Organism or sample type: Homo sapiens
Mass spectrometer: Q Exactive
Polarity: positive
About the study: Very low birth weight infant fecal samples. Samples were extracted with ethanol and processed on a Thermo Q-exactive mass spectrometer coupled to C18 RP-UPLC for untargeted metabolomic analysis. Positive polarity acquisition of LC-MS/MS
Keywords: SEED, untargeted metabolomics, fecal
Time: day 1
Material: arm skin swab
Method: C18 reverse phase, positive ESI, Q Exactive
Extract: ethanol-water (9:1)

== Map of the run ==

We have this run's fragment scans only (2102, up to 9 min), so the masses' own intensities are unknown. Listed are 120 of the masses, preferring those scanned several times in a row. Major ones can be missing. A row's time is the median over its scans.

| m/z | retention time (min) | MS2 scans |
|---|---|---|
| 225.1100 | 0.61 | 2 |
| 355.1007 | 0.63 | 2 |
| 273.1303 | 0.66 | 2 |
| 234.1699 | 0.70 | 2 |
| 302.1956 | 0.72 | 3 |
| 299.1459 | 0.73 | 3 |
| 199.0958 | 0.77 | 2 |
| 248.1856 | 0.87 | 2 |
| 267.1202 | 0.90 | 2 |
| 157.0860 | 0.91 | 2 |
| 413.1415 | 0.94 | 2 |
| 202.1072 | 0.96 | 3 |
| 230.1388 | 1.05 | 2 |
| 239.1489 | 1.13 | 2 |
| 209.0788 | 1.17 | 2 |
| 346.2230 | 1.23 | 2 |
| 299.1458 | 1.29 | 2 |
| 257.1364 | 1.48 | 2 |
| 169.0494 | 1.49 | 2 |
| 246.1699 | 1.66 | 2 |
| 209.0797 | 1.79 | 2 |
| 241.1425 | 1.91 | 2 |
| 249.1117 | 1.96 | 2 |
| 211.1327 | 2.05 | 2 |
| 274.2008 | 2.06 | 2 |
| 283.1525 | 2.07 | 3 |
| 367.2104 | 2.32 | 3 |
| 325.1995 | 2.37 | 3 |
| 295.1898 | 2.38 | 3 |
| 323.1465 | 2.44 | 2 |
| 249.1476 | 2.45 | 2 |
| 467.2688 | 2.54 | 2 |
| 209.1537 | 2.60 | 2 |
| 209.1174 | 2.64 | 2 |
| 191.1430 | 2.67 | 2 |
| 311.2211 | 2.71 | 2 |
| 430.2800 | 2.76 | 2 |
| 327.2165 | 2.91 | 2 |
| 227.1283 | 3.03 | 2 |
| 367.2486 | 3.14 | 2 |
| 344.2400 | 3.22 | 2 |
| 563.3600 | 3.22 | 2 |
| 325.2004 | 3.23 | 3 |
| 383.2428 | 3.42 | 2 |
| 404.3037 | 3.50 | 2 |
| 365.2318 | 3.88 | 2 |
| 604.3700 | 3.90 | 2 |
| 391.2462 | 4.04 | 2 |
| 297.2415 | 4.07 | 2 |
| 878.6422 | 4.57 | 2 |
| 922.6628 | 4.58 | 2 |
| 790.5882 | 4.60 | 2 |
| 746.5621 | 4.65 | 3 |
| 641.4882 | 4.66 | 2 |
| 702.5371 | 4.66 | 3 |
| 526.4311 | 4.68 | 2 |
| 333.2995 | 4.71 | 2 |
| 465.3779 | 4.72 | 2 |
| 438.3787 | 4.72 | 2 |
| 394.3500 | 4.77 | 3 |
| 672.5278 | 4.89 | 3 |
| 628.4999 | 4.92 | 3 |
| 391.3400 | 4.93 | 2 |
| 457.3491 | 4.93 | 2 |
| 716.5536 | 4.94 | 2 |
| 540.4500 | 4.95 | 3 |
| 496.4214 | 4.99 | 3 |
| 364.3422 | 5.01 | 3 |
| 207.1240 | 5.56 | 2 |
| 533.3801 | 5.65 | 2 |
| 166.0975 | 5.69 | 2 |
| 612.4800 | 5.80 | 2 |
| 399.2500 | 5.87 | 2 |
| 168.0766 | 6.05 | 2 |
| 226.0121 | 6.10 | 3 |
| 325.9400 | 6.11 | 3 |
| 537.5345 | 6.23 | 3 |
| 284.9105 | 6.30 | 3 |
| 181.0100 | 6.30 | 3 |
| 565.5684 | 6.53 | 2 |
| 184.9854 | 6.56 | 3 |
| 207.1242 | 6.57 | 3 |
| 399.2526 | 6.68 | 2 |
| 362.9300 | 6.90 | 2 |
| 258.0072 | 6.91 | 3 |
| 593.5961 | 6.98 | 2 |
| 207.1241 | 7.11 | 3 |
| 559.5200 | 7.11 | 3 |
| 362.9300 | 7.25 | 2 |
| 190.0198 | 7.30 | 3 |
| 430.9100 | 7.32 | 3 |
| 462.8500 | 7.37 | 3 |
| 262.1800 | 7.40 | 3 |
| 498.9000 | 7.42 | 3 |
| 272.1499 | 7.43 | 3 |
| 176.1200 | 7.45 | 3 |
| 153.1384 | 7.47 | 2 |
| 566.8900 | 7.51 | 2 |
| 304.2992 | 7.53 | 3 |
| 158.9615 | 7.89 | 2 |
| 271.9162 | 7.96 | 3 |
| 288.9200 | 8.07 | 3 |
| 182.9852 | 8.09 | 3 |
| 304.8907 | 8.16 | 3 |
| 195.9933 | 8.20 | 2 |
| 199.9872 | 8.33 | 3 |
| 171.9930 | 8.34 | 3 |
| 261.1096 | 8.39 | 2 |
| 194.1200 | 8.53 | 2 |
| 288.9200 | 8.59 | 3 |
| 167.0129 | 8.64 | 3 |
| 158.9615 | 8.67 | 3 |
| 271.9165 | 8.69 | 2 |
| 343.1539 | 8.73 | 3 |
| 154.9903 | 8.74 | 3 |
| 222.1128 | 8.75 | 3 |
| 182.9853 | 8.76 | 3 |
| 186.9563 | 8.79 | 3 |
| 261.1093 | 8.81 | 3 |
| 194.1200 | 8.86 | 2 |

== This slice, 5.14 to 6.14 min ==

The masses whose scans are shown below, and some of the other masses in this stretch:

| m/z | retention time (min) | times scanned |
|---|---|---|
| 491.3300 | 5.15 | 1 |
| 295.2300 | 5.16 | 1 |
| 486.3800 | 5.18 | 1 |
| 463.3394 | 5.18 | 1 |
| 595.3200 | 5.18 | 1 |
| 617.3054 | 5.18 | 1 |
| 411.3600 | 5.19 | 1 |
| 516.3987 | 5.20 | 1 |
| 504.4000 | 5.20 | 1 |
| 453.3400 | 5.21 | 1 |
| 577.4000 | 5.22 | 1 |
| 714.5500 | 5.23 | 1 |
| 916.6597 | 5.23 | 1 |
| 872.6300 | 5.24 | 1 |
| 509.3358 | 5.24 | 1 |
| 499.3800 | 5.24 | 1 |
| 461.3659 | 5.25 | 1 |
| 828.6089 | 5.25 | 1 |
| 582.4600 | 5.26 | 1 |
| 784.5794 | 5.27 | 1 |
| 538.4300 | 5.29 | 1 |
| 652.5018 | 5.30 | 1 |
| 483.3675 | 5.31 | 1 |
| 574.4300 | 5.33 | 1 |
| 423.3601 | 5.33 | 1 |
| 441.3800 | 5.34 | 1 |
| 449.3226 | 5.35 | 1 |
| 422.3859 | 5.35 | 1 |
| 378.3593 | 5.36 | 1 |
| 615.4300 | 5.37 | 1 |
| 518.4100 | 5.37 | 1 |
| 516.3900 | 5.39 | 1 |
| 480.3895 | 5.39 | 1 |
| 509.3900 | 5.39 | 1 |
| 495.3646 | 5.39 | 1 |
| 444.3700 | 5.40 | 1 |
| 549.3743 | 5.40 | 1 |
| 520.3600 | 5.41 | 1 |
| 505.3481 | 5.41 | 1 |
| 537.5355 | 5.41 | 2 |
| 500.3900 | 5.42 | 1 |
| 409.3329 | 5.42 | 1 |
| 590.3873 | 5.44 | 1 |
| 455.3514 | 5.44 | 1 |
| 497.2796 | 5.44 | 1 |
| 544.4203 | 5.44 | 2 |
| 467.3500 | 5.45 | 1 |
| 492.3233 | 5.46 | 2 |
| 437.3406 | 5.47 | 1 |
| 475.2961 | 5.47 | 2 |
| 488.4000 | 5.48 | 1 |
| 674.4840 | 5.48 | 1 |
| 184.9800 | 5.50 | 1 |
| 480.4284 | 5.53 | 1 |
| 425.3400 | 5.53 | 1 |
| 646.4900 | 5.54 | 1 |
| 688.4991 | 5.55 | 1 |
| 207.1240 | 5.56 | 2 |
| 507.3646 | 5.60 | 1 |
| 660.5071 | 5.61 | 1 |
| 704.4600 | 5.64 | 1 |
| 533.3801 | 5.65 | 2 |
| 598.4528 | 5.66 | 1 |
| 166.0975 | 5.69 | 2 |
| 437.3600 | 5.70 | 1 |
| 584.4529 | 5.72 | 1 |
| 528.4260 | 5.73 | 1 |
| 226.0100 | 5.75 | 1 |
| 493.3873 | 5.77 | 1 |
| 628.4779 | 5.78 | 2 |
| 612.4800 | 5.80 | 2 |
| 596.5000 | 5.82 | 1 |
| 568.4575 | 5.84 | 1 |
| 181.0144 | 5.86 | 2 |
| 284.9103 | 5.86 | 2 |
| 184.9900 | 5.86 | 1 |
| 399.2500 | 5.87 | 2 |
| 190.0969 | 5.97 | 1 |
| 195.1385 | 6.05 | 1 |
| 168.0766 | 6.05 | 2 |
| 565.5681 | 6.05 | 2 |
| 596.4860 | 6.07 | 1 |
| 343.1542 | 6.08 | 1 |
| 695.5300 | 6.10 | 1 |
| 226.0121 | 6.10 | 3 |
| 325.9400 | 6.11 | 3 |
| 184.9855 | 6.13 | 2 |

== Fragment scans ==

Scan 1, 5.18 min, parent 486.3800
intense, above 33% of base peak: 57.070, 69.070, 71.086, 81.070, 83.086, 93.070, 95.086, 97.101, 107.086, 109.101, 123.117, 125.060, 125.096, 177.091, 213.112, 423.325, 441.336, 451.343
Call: Tentative composition C27H52NO6+. (p = 0.59).
Peak formulas, by exact mass: 57.070: C4H9+; 69.070: C5H9+; 71.086: C5H11+; 81.070: C6H9+; 83.086: C6H11+; 93.070: C7H9+; 95.086: C7H11+; 97.101: C7H13+; 107.086: C8H11+; 109.101: C8H13+; 123.117: C9H15+; 125.060: C7H9O2+; 177.091: C11H13O2+; 213.112: C11H17O4+; 451.343: C27H47O5+ (loss of H2O + NH3)

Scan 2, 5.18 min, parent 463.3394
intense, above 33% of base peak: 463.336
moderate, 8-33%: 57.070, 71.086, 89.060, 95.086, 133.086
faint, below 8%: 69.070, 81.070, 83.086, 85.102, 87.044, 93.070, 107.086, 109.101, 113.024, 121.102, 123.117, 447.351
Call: Small ions: 123.117 C9H15+, 113.024 C5H5O3+, 109.101 C8H13+, 107.086 C8H11+, 95.086 C7H11+, 93.070 C7H9+, 89.060 C4H9O2+, 87.044 C4H7O2+, 85.102 C6H13+, 83.086 C6H11+, 81.070 C6H9+, 71.086 C5H11+, 69.070 C5H9+, 57.070 C4H9+. Formula: undetermined. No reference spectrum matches.

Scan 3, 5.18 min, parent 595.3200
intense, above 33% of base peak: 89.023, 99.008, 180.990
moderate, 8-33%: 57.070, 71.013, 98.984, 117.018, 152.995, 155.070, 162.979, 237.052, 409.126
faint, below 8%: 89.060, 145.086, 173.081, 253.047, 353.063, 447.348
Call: Tentative composition C28H52O11P+. (p = 0.65).
Peak formulas, by exact mass: 57.070: C4H9+; 71.013: C3H3O2+; 89.023: C3H5O3+; 89.060: C4H9O2+; 98.984: H4O4P+; 99.008: C4H3O3+; 117.018: C4H5O4+; 145.086: C7H13O3+; 152.995: C3H6O5P+; 155.070: C8H11O3+; 162.979: C4H4O5P+; 173.081: C8H13O4+; 180.990: C4H6O6P+; 237.052: C8H14O6P+; 253.047: C8H14O7P+; 353.063: C12H18O10P+; 409.126: C16H26O10P+ (loss of C12H26O)

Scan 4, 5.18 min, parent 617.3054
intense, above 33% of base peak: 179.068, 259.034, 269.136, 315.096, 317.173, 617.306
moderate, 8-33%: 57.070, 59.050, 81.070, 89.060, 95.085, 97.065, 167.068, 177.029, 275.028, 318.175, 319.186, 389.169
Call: Small ions: 95.085 C7H11+, 89.060 C4H9O2+, 81.070 C6H9+, 59.050 C3H7O+, 57.070 C4H9+. Formula: undetermined. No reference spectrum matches.

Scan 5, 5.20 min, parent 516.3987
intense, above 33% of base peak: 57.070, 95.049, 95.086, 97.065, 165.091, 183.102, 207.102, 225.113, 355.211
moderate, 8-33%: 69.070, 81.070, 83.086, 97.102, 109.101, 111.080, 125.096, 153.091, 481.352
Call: Small ions: 109.101 C8H13+, 97.102 C7H13+, 95.086 C7H11+, 83.086 C6H11+, 81.070 C6H9+, 69.070 C5H9+, 57.070 C4H9+. Formula: undetermined. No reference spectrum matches.

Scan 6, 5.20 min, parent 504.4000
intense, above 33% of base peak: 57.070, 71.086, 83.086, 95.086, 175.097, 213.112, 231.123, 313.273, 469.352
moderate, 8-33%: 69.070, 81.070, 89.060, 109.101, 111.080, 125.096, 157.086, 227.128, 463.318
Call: Small ions: 109.101 C8H13+, 95.086 C7H11+, 89.060 C4H9O2+, 83.086 C6H11+, 81.070 C6H9+, 71.086 C5H11+, 69.070 C5H9+, 57.070 C4H9+. Formula candidates: C26H54N3O6+, score 0.23. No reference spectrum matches.

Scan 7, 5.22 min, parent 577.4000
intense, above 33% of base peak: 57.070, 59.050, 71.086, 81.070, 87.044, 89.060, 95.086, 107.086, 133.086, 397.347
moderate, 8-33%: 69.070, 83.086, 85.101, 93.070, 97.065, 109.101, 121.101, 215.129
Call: Small ions: 109.101 C8H13+, 107.086 C8H11+, 95.086 C7H11+, 93.070 C7H9+, 89.060 C4H9O2+, 87.044 C4H7O2+, 85.101 C6H13+, 83.086 C6H11+, 81.070 C6H9+, 71.086 C5H11+, 69.070 C5H9+, 59.050 C3H7O+, 57.070 C4H9+. Formula: undetermined. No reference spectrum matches.

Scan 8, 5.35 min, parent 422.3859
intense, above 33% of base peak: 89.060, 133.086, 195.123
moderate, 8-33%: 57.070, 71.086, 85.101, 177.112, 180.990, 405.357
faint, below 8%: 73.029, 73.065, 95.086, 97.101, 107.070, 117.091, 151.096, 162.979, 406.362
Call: [M+NH4]+ of C23H48O5; a weak lead is 2-[2-[2-(2-pentadecoxyethoxy)ethoxy]ethoxy]ethanol, CCCCCCCCCCCCCCCOCCOCCOCCOCCO or something close to it. (p = 0.68).
Peak formulas, by exact mass: 57.070: C4H9+; 71.086: C5H11+; 73.029: C3H5O2+; 73.065: C4H9O+; 85.101: C6H13+; 95.086: C7H11+; 97.101: C7H13+; 107.070: C4H11O3+; 117.091: C6H13O2+; 151.096: C6H15O4+; 195.123: C8H19O5+; 405.357: C23H49O5+ (loss of NH3)

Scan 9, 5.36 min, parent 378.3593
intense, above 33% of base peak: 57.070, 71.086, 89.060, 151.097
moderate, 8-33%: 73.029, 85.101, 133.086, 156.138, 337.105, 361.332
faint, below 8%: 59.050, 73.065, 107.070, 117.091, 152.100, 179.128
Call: [M+NH4]+ of C21H44O4; a weak lead is 2-[2-(2-pentadecoxyethoxy)ethoxy]ethanol, CCCCCCCCCCCCCCCOCCOCCOCCO or something close to it. (p = 0.69). Class: Organooxygen compounds.
Peak formulas, by exact mass: 57.070: C4H9+; 59.050: C3H7O+; 71.086: C5H11+; 73.029: C3H5O2+; 73.065: C4H9O+; 85.101: C6H13+; 107.070: C4H11O3+; 117.091: C6H13O2+; 151.097: C6H15O4+; 156.138: C9H18NO+; 179.128: C8H19O4+ (loss of C13H29N); 361.332: C21H45O4+ (loss of NH3)

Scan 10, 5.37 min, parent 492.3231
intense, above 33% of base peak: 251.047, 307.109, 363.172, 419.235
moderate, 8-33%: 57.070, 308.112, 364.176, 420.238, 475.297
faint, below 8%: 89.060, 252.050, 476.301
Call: [M+NH4]+ of C28H43O4P; best candidate, uncertain: bis(2,4-ditert-butylphenyl) hydrogen phosphate, CC(C)(C)c1ccc(OP(=O)(O)Oc2ccc(C(C)(C)C)cc2C(C)(C)C)c(C(C)(C)C)c1. (p = 0.63). Class: Organic phosphoric acids and derivatives.
Possible structures for C28H43O4P [M+NH4]+ (probability): bis(2,4-ditert-butylphenyl) hydrogen phosphate, CC(C)(C)c1ccc(OP(=O)(O)Oc2ccc(C(C)(C)C)cc2C(C)(C)C)c(C(C)(C)C)c1 (63%); bis(2,6-ditert-butylphenyl) hydrogen phosphate, CC(C)(C)c1cccc(C(C)(C)C)c1OP(=O)(O)Oc1c(C(C)(C)C)cccc1C(C)(C)C (4%); bis(3,5-ditert-butylphenyl) hydrogen phosphate, CC(C)(C)c1cc(OP(=O)(O)Oc2cc(C(C)(C)C)cc(C(C)(C)C)c2)cc(C(C)(C)C)c1 (3%); not listed (30%)
Peak formulas, by exact mass: 57.070: C4H9+; 251.047: C12H12O4P+; 307.109: C16H20O4P+ (loss of C12H27N); 363.172: C20H28O4P+ (loss of C8H19N); 419.235: C24H36O4P+ (loss of C4H11N); 475.297: C28H44O4P+ (loss of NH3)

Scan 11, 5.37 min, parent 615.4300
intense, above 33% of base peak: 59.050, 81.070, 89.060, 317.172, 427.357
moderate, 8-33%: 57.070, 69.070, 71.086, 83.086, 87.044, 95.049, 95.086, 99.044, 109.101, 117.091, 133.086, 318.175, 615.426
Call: Small ions: 109.101 C8H13+, 95.086 C7H11+, 89.060 C4H9O2+, 87.044 C4H7O2+, 83.086 C6H11+, 81.070 C6H9+, 71.086 C5H11+, 69.070 C5H9+, 59.050 C3H7O+, 57.070 C4H9+. Formula: undetermined. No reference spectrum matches.

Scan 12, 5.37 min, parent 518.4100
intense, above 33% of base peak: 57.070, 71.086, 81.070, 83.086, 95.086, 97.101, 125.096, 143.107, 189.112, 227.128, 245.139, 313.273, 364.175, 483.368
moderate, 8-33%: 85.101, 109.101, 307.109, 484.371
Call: Small ions: 109.101 C8H13+, 97.101 C7H13+, 95.086 C7H11+, 85.101 C6H13+, 83.086 C6H11+, 81.070 C6H9+, 71.086 C5H11+, 57.070 C4H9+. Formula: undetermined. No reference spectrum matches.

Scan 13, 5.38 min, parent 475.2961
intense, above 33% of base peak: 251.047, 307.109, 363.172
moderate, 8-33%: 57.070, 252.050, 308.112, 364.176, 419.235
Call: Comes out with scan 10, and together they fit one molecule, C28H43O4P, as [M+NH4]+ there and [M+H]+ here. That would make the ion C28H44O4P+.
Peak formulas, by exact mass: 57.070: C4H9+; 251.047: C12H12O4P+; 307.109: C16H20O4P+ (loss of C12H24); 363.172: C20H28O4P+ (loss of C8H16); 419.235: C24H36O4P+ (loss of C4H8)

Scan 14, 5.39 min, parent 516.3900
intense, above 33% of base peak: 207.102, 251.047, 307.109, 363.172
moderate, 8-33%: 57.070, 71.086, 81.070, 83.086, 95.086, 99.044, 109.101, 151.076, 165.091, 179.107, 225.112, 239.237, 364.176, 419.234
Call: C28H54NO7+; most likely C28H50O7 as [M+NH4]+. No structure assigned.

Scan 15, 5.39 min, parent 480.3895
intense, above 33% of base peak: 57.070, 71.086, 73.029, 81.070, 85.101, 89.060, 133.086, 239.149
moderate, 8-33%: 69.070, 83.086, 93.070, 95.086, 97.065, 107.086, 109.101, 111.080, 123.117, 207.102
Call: Tentative composition C25H54NO7+. A better scan would help confirm this. (p = 0.72).
Possible structures for C25H50O7 [M+NH4]+ (probability): CCCCCCCCCCCCCOCCOCCOCCOCCOCCC(=O)OC (14%); not listed (86%)
Peak formulas, by exact mass: 57.070: C4H9+; 69.070: C5H9+; 71.086: C5H11+; 73.029: C3H5O2+; 81.070: C6H9+; 83.086: C6H11+; 85.101: C6H13+; 93.070: C7H9+; 95.086: C7H11+; 97.065: C6H9O+; 107.086: C8H11+; 109.101: C8H13+; 111.080: C7H11O+; 123.117: C9H15+; 207.102: C12H15O3+; 239.149: C10H23O6+

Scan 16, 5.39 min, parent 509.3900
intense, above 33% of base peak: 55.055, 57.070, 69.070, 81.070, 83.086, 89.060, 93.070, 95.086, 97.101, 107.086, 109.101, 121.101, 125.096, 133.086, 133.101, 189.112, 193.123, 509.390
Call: Small ions: 133.101 C10H13+, 109.101 C8H13+, 107.086 C8H11+, 97.101 C7H13+, 95.086 C7H11+, 93.070 C7H9+, 89.060 C4H9O2+, 83.086 C6H11+, 81.070 C6H9+, 69.070 C5H9+, 57.070 C4H9+, 55.055 C4H7+. Formula: undetermined. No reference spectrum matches.

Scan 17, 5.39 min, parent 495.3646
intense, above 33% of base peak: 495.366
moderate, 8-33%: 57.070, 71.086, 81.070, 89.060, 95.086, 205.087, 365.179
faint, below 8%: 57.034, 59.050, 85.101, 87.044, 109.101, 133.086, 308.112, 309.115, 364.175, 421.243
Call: Composition C27H52NaO6+; not identified further. (p = 0.97). Class: Glycerolipids. This ion alone may not settle the call.
Peak formulas, by exact mass: 57.034: C3H5O+; 57.070: C4H9+; 59.050: C3H7O+; 71.086: C5H11+; 81.070: C6H9+; 85.101: C6H13+; 87.044: C4H7O2+; 95.086: C7H11+; 109.101: C8H13+; 495.366: precursor

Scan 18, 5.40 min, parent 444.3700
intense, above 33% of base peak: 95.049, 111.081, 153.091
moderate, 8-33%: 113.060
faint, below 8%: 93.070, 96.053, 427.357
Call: Tentative composition C25H50NO5+. (p = 0.69).
Peak formulas, by exact mass: 93.070: C7H9+; 95.049: C6H7O+; 111.081: C7H11O+; 113.060: C6H9O2+; 153.091: C9H13O2+

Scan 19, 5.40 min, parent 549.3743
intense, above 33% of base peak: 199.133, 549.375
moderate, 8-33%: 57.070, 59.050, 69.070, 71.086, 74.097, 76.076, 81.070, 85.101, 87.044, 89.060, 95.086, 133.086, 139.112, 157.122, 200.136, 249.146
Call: Tentative composition C30H54NaO7+.
Peak formulas, by exact mass: 57.070: C4H9+; 59.050: C3H7O+; 69.070: C5H9+; 71.086: C5H11+; 81.070: C6H9+; 85.101: C6H13+; 87.044: C4H7O2+; 95.086: C7H11+; 139.112: C9H15O+; 157.122: C9H17O2+; 199.133: C11H19O3+; 249.146: C13H22NaO3+; 549.375: precursor

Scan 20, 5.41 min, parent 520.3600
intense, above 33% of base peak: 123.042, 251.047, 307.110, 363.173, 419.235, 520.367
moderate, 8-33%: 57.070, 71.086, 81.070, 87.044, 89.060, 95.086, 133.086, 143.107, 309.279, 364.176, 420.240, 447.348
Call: Small ions: 95.086 C7H11+, 89.060 C4H9O2+, 87.044 C4H7O2+, 81.070 C6H9+, 71.086 C5H11+, 57.070 C4H9+. Formula: undetermined. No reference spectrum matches.

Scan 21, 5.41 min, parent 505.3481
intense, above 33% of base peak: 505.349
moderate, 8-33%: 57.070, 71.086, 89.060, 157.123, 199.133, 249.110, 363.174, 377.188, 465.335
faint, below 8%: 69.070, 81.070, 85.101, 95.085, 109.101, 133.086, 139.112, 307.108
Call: Small ions: 109.101 C8H13+, 95.085 C7H11+, 89.060 C4H9O2+, 85.101 C6H13+, 81.070 C6H9+, 71.086 C5H11+, 69.070 C5H9+, 57.070 C4H9+. Formula: undetermined. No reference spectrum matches.

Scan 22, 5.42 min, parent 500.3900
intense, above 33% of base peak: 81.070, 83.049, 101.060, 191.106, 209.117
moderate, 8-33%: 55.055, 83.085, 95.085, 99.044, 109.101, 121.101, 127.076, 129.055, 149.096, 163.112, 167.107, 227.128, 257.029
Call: Small ions: 109.101 C8H13+, 95.085 C7H11+, 83.085 C6H11+, 81.070 C6H9+, 55.055 C4H7+. Formula: undetermined. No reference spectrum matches.

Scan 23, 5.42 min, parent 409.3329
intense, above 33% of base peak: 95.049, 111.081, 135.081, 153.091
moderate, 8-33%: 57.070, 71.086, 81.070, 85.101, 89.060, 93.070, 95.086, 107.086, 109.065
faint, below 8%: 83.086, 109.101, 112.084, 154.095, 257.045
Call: C25H45O4+; most likely C25H44O4 as [M+H]+. No structure assigned. (p = 0.76).
Peak formulas, by exact mass: 57.070: C4H9+; 71.086: C5H11+; 81.070: C6H9+; 83.086: C6H11+; 85.101: C6H13+; 93.070: C7H9+; 95.049: C6H7O+; 95.086: C7H11+; 107.086: C8H11+; 109.065: C7H9O+; 109.101: C8H13+; 111.081: C7H11O+; 135.081: C9H11O+; 153.091: C9H13O2+

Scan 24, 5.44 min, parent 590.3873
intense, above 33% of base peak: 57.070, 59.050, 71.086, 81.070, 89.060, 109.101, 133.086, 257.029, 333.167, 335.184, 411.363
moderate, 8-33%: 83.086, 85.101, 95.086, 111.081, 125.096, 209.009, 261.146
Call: Small ions: 109.101 C8H13+, 95.086 C7H11+, 89.060 C4H9O2+, 85.101 C6H13+, 83.086 C6H11+, 81.070 C6H9+, 71.086 C5H11+, 59.050 C3H7O+, 57.070 C4H9+. Formula: undetermined. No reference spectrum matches.

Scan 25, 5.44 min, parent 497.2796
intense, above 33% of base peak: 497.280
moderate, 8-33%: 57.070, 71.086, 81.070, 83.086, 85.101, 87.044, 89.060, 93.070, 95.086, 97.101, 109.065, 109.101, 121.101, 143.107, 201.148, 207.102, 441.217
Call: Elutes with scan 10, and together they fit one molecule, C28H43O4P, as [M+NH4]+ there and [M+Na]+ here. That would make the ion C28H43NaO4P+.
Peak formulas, by exact mass: 57.070: C4H9+; 71.086: C5H11+; 81.070: C6H9+; 83.086: C6H11+; 85.101: C6H13+; 93.070: C7H9+; 95.086: C7H11+; 97.101: C7H13+; 109.065: C7H9O+; 109.101: C8H13+; 441.217: C24H35NaO4P+ (loss of C4H8); 497.280: precursor

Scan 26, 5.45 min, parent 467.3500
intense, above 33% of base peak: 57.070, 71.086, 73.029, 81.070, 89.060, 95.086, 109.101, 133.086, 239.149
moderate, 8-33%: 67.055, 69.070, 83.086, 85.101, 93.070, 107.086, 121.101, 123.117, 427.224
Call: Tentative composition C29H48NaO3+. This ion alone may not settle the call. (p = 0.82).
Peak formulas, by exact mass: 57.070: C4H9+; 67.055: C5H7+; 69.070: C5H9+; 71.086: C5H11+; 73.029: C3H5O2+; 81.070: C6H9+; 83.086: C6H11+; 85.101: C6H13+; 93.070: C7H9+; 95.086: C7H11+; 107.086: C8H11+; 109.101: C8H13+; 123.117: C9H15+

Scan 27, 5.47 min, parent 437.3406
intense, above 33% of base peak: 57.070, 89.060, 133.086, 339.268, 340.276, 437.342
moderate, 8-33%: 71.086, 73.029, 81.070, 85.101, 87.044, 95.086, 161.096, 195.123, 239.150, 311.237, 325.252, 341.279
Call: Tentative composition C30H45O2+. This ion alone may not settle the call. (p = 0.72).
Peak formulas, by exact mass: 57.070: C4H9+; 71.086: C5H11+; 73.029: C3H5O2+; 81.070: C6H9+; 85.101: C6H13+; 87.044: C4H7O2+; 95.086: C7H11+; 161.096: C11H13O+; 311.237: C22H31O+ (loss of C8H14O); 325.252: C23H33O+ (loss of C7H12O); 339.268: C24H35O+ (loss of C6H10O); 340.276: C24H36O+•; 437.342: precursor

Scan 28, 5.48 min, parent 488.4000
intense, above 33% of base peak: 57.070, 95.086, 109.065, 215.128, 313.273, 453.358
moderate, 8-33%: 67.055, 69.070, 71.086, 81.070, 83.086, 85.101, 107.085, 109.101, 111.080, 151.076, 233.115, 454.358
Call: Small ions: 109.101 C8H13+, 107.085 C8H11+, 95.086 C7H11+, 85.101 C6H13+, 83.086 C6H11+, 81.070 C6H9+, 71.086 C5H11+, 69.070 C5H9+, 67.055 C5H7+, 57.070 C4H9+. Formula: undetermined. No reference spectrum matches.

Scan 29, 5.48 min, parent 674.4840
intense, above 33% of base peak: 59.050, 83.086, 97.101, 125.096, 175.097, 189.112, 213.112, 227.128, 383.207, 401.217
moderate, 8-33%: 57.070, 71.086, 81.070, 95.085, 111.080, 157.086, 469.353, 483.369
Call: Tentative composition C36H68NO10+.
Peak formulas, by exact mass: 57.070: C4H9+; 59.050: C3H7O+; 71.086: C5H11+; 81.070: C6H9+; 83.086: C6H11+; 95.085: C7H11+; 97.101: C7H13+; 111.080: C7H11O+; 157.086: C8H13O3+; 175.097: C8H15O4+; 189.112: C9H17O4+; 213.112: C11H17O4+; 227.128: C12H19O4+; 401.217: C20H33O8+; 469.353: C27H49O6+; 483.369: C28H51O6+ (loss of C8H17NO4)

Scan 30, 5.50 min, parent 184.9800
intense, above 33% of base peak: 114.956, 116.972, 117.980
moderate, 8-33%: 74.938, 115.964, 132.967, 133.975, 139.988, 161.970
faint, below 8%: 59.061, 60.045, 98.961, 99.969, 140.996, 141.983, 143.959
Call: Likely inorganic or metal-containing ion. (p = 0.80)

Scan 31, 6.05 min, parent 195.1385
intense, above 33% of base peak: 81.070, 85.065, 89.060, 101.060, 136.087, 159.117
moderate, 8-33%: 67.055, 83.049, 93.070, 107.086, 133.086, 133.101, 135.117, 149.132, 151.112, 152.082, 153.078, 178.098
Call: C12H19O2+; most likely C12H18O2 as [M+H]+. No structure assigned. (p = 0.75).
Peak formulas, by exact mass: 67.055: C5H7+ (loss of C7H12O2); 81.070: C6H9+ (loss of C6H10O2); 83.049: C5H7O+ (loss of C7H12O); 85.065: C5H9O+ (loss of C7H10O); 93.070: C7H9+ (loss of C5H10O2); 101.060: C5H9O2+ (loss of C7H10); 107.086: C8H11+ (loss of C4H8O2); 133.101: C10H13+ (loss of C2H6O2); 135.117: C10H15+ (loss of C2H4O2); 149.132: C11H17+ (loss of CH2O2); 151.112: C10H15O+ (loss of C2H4O); 159.117: C12H15+ (loss of 2 H2O)

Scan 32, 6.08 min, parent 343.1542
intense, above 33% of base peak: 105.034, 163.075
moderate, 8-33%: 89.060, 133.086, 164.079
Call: [M+H]+ of C20H22O5; best candidate, uncertain: Di(propylene glycol) dibenzoate, CC(COCC(C)OC(=O)c1ccccc1)OC(=O)c1ccccc1. (p = 0.60). Class: Benzene and substituted derivatives.
Possible structures for C20H22O5 [M+H]+ (probability): Di(propylene glycol) dibenzoate, CC(COCC(C)OC(=O)c1ccccc1)OC(=O)c1ccccc1 (60%); 2-(2-benzoyloxypropoxy)propyl benzoate, CC(COC(=O)c1ccccc1)OCC(C)OC(=O)c1ccccc1 (11%); 3-(3-benzoyloxypropoxy)propyl benzoate, O=C(OCCCOCCCOC(=O)c1ccccc1)c1ccccc1 (10%); 2-(1-benzoyloxypropan-2-yloxy)propyl benzoate, CC(COC(=O)c1ccccc1)OC(C)COC(=O)c1ccccc1 (9%); not listed (10%)
Peak formulas, by exact mass: 105.034: C7H5O+; 163.075: C10H11O2+ (loss of C10H12O3)

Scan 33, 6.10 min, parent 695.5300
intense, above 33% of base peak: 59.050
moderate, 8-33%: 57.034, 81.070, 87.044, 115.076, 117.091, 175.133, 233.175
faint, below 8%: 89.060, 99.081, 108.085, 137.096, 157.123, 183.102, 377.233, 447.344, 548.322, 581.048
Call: Small ions: 87.044 C4H7O2+, 81.070 C6H9+, 59.050 C3H7O+, 57.034 C3H5O+. Formula: undetermined. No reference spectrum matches.

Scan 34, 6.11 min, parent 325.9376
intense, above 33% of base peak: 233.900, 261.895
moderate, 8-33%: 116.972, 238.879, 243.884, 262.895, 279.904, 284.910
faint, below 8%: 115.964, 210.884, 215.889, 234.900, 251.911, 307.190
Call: Likely inorganic or metal-containing ion. (p = 0.80)

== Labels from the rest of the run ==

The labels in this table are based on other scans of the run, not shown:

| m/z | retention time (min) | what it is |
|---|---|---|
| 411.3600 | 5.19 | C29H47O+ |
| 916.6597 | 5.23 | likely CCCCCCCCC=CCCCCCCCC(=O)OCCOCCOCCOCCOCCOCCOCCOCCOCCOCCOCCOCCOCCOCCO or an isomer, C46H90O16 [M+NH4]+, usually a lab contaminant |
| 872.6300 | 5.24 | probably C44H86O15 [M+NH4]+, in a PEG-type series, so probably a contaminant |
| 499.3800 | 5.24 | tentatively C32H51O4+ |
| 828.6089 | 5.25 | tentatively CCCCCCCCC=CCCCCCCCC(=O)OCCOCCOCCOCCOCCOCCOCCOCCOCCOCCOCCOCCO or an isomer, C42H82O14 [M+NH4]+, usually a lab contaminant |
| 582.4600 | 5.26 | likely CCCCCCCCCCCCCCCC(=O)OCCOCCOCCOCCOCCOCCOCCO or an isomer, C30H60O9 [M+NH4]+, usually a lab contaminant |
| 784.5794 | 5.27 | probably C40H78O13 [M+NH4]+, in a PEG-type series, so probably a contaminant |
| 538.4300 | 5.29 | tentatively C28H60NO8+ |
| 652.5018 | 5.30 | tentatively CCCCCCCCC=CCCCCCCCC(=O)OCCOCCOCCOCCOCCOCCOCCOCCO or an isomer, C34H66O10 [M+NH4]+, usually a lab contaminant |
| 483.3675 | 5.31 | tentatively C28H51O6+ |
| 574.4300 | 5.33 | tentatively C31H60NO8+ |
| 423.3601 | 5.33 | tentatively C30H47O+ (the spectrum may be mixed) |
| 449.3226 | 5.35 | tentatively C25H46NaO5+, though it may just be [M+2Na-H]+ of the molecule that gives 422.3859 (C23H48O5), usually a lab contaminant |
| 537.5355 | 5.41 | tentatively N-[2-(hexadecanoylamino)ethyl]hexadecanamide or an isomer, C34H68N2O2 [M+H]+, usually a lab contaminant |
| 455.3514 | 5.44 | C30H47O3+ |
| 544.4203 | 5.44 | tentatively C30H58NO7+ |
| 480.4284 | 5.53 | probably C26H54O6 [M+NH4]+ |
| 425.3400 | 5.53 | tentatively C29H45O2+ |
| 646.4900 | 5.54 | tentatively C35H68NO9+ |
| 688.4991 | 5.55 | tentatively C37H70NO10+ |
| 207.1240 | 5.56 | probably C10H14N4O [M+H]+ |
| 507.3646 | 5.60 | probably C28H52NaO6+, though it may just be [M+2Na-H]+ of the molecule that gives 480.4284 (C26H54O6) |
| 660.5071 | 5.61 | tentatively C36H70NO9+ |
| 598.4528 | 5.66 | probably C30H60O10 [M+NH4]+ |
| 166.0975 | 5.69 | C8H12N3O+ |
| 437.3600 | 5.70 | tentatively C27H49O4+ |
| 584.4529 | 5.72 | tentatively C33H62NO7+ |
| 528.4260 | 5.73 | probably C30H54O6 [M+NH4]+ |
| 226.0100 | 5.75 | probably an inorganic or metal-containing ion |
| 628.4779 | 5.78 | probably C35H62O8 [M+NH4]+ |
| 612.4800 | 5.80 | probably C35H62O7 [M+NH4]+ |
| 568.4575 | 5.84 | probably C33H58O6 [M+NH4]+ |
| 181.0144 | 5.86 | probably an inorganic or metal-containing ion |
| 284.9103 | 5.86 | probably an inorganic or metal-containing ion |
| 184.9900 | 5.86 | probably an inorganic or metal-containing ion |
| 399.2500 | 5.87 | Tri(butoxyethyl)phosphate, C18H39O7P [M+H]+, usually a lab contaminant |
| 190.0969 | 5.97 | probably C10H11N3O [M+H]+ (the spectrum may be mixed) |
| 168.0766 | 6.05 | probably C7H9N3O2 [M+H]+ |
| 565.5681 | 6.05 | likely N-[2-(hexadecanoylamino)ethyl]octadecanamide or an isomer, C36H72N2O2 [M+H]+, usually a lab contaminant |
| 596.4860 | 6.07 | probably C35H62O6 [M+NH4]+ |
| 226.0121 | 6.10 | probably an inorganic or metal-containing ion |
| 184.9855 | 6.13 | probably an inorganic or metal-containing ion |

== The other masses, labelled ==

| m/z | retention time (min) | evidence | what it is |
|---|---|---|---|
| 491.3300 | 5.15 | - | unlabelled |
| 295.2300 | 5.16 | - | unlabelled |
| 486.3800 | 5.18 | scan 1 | tentatively C27H52NO6+ |
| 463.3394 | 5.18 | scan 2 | unlabelled |
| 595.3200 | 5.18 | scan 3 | tentatively C28H52O11P+ |
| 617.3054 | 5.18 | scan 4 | unlabelled |
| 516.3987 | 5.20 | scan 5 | unlabelled |
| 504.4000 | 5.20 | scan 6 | unlabelled |
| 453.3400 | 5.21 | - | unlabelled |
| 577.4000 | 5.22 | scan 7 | unlabelled |
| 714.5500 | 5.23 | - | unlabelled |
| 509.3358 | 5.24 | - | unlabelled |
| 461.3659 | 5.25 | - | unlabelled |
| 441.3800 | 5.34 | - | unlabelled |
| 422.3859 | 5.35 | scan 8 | tentatively 2-[2-[2-(2-pentadecoxyethoxy)ethoxy]ethoxy]ethanol or an isomer, C23H48O5 [M+NH4]+, usually a lab contaminant |
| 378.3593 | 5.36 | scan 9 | tentatively 2-[2-(2-pentadecoxyethoxy)ethoxy]ethanol or an isomer, C21H44O4 [M+NH4]+, usually a lab contaminant |
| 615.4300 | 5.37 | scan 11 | unlabelled |
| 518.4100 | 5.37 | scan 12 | unlabelled |
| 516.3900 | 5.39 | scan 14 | probably C28H50O7 [M+NH4]+ |
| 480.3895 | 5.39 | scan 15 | tentatively C25H54NO7+ |
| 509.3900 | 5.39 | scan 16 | unlabelled |
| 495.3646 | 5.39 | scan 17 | probably C27H52NaO6+ |
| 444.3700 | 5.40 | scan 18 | tentatively C25H50NO5+ |
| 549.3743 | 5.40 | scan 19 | tentatively C30H54NaO7+ |
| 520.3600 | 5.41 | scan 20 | unlabelled |
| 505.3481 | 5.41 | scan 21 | unlabelled |
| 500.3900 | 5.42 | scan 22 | unlabelled |
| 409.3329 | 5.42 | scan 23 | probably C25H44O4 [M+H]+ |
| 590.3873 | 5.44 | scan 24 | unlabelled |
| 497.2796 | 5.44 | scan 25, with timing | probably [M+Na]+ of the molecule that gives 492.3233 (C28H43O4P), usually a lab contaminant |
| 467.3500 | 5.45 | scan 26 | tentatively C29H48NaO3+ |
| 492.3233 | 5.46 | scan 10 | tentatively bis(2,4-ditert-butylphenyl) hydrogen phosphate, C28H43O4P [M+NH4]+, usually a lab contaminant |
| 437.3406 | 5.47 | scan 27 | tentatively C30H45O2+ |
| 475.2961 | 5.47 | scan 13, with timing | probably [M+H]+ of the molecule that gives 492.3233 (C28H43O4P), usually a lab contaminant |
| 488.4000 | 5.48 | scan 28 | unlabelled |
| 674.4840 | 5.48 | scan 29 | tentatively C36H68NO10+ |
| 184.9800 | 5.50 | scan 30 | probably an inorganic or metal-containing ion |
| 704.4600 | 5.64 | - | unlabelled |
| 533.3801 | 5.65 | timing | probably [M+Na]+ of the molecule that gives 528.4260 (C30H54O6) |
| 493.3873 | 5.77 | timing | probably [M+H-H2O]+ of the molecule that gives 528.4260 (C30H54O6) |
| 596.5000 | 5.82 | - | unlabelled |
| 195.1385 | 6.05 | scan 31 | probably C12H18O2 [M+H]+ |
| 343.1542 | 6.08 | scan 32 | tentatively Di(propylene glycol) dibenzoate, C20H22O5 [M+H]+, usually a lab contaminant |
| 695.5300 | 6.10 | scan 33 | unlabelled |
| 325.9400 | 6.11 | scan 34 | probably an inorganic or metal-containing ion |

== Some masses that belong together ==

- At 5.46 min, 3 masses probably come from one molecule, tentatively bis(2,4-ditert-butylphenyl) hydrogen phosphate (C28H43O4P), usually a lab contaminant: 492.3233 [M+NH4]+, 475.2961 [M+H]+ and 497.2796 [M+Na]+.
- At 5.73 min, 3 masses probably come from one molecule, C30H54O6: 528.4260 [M+NH4]+, 533.3801 [M+Na]+ and 493.3873 [M+H-H2O]+.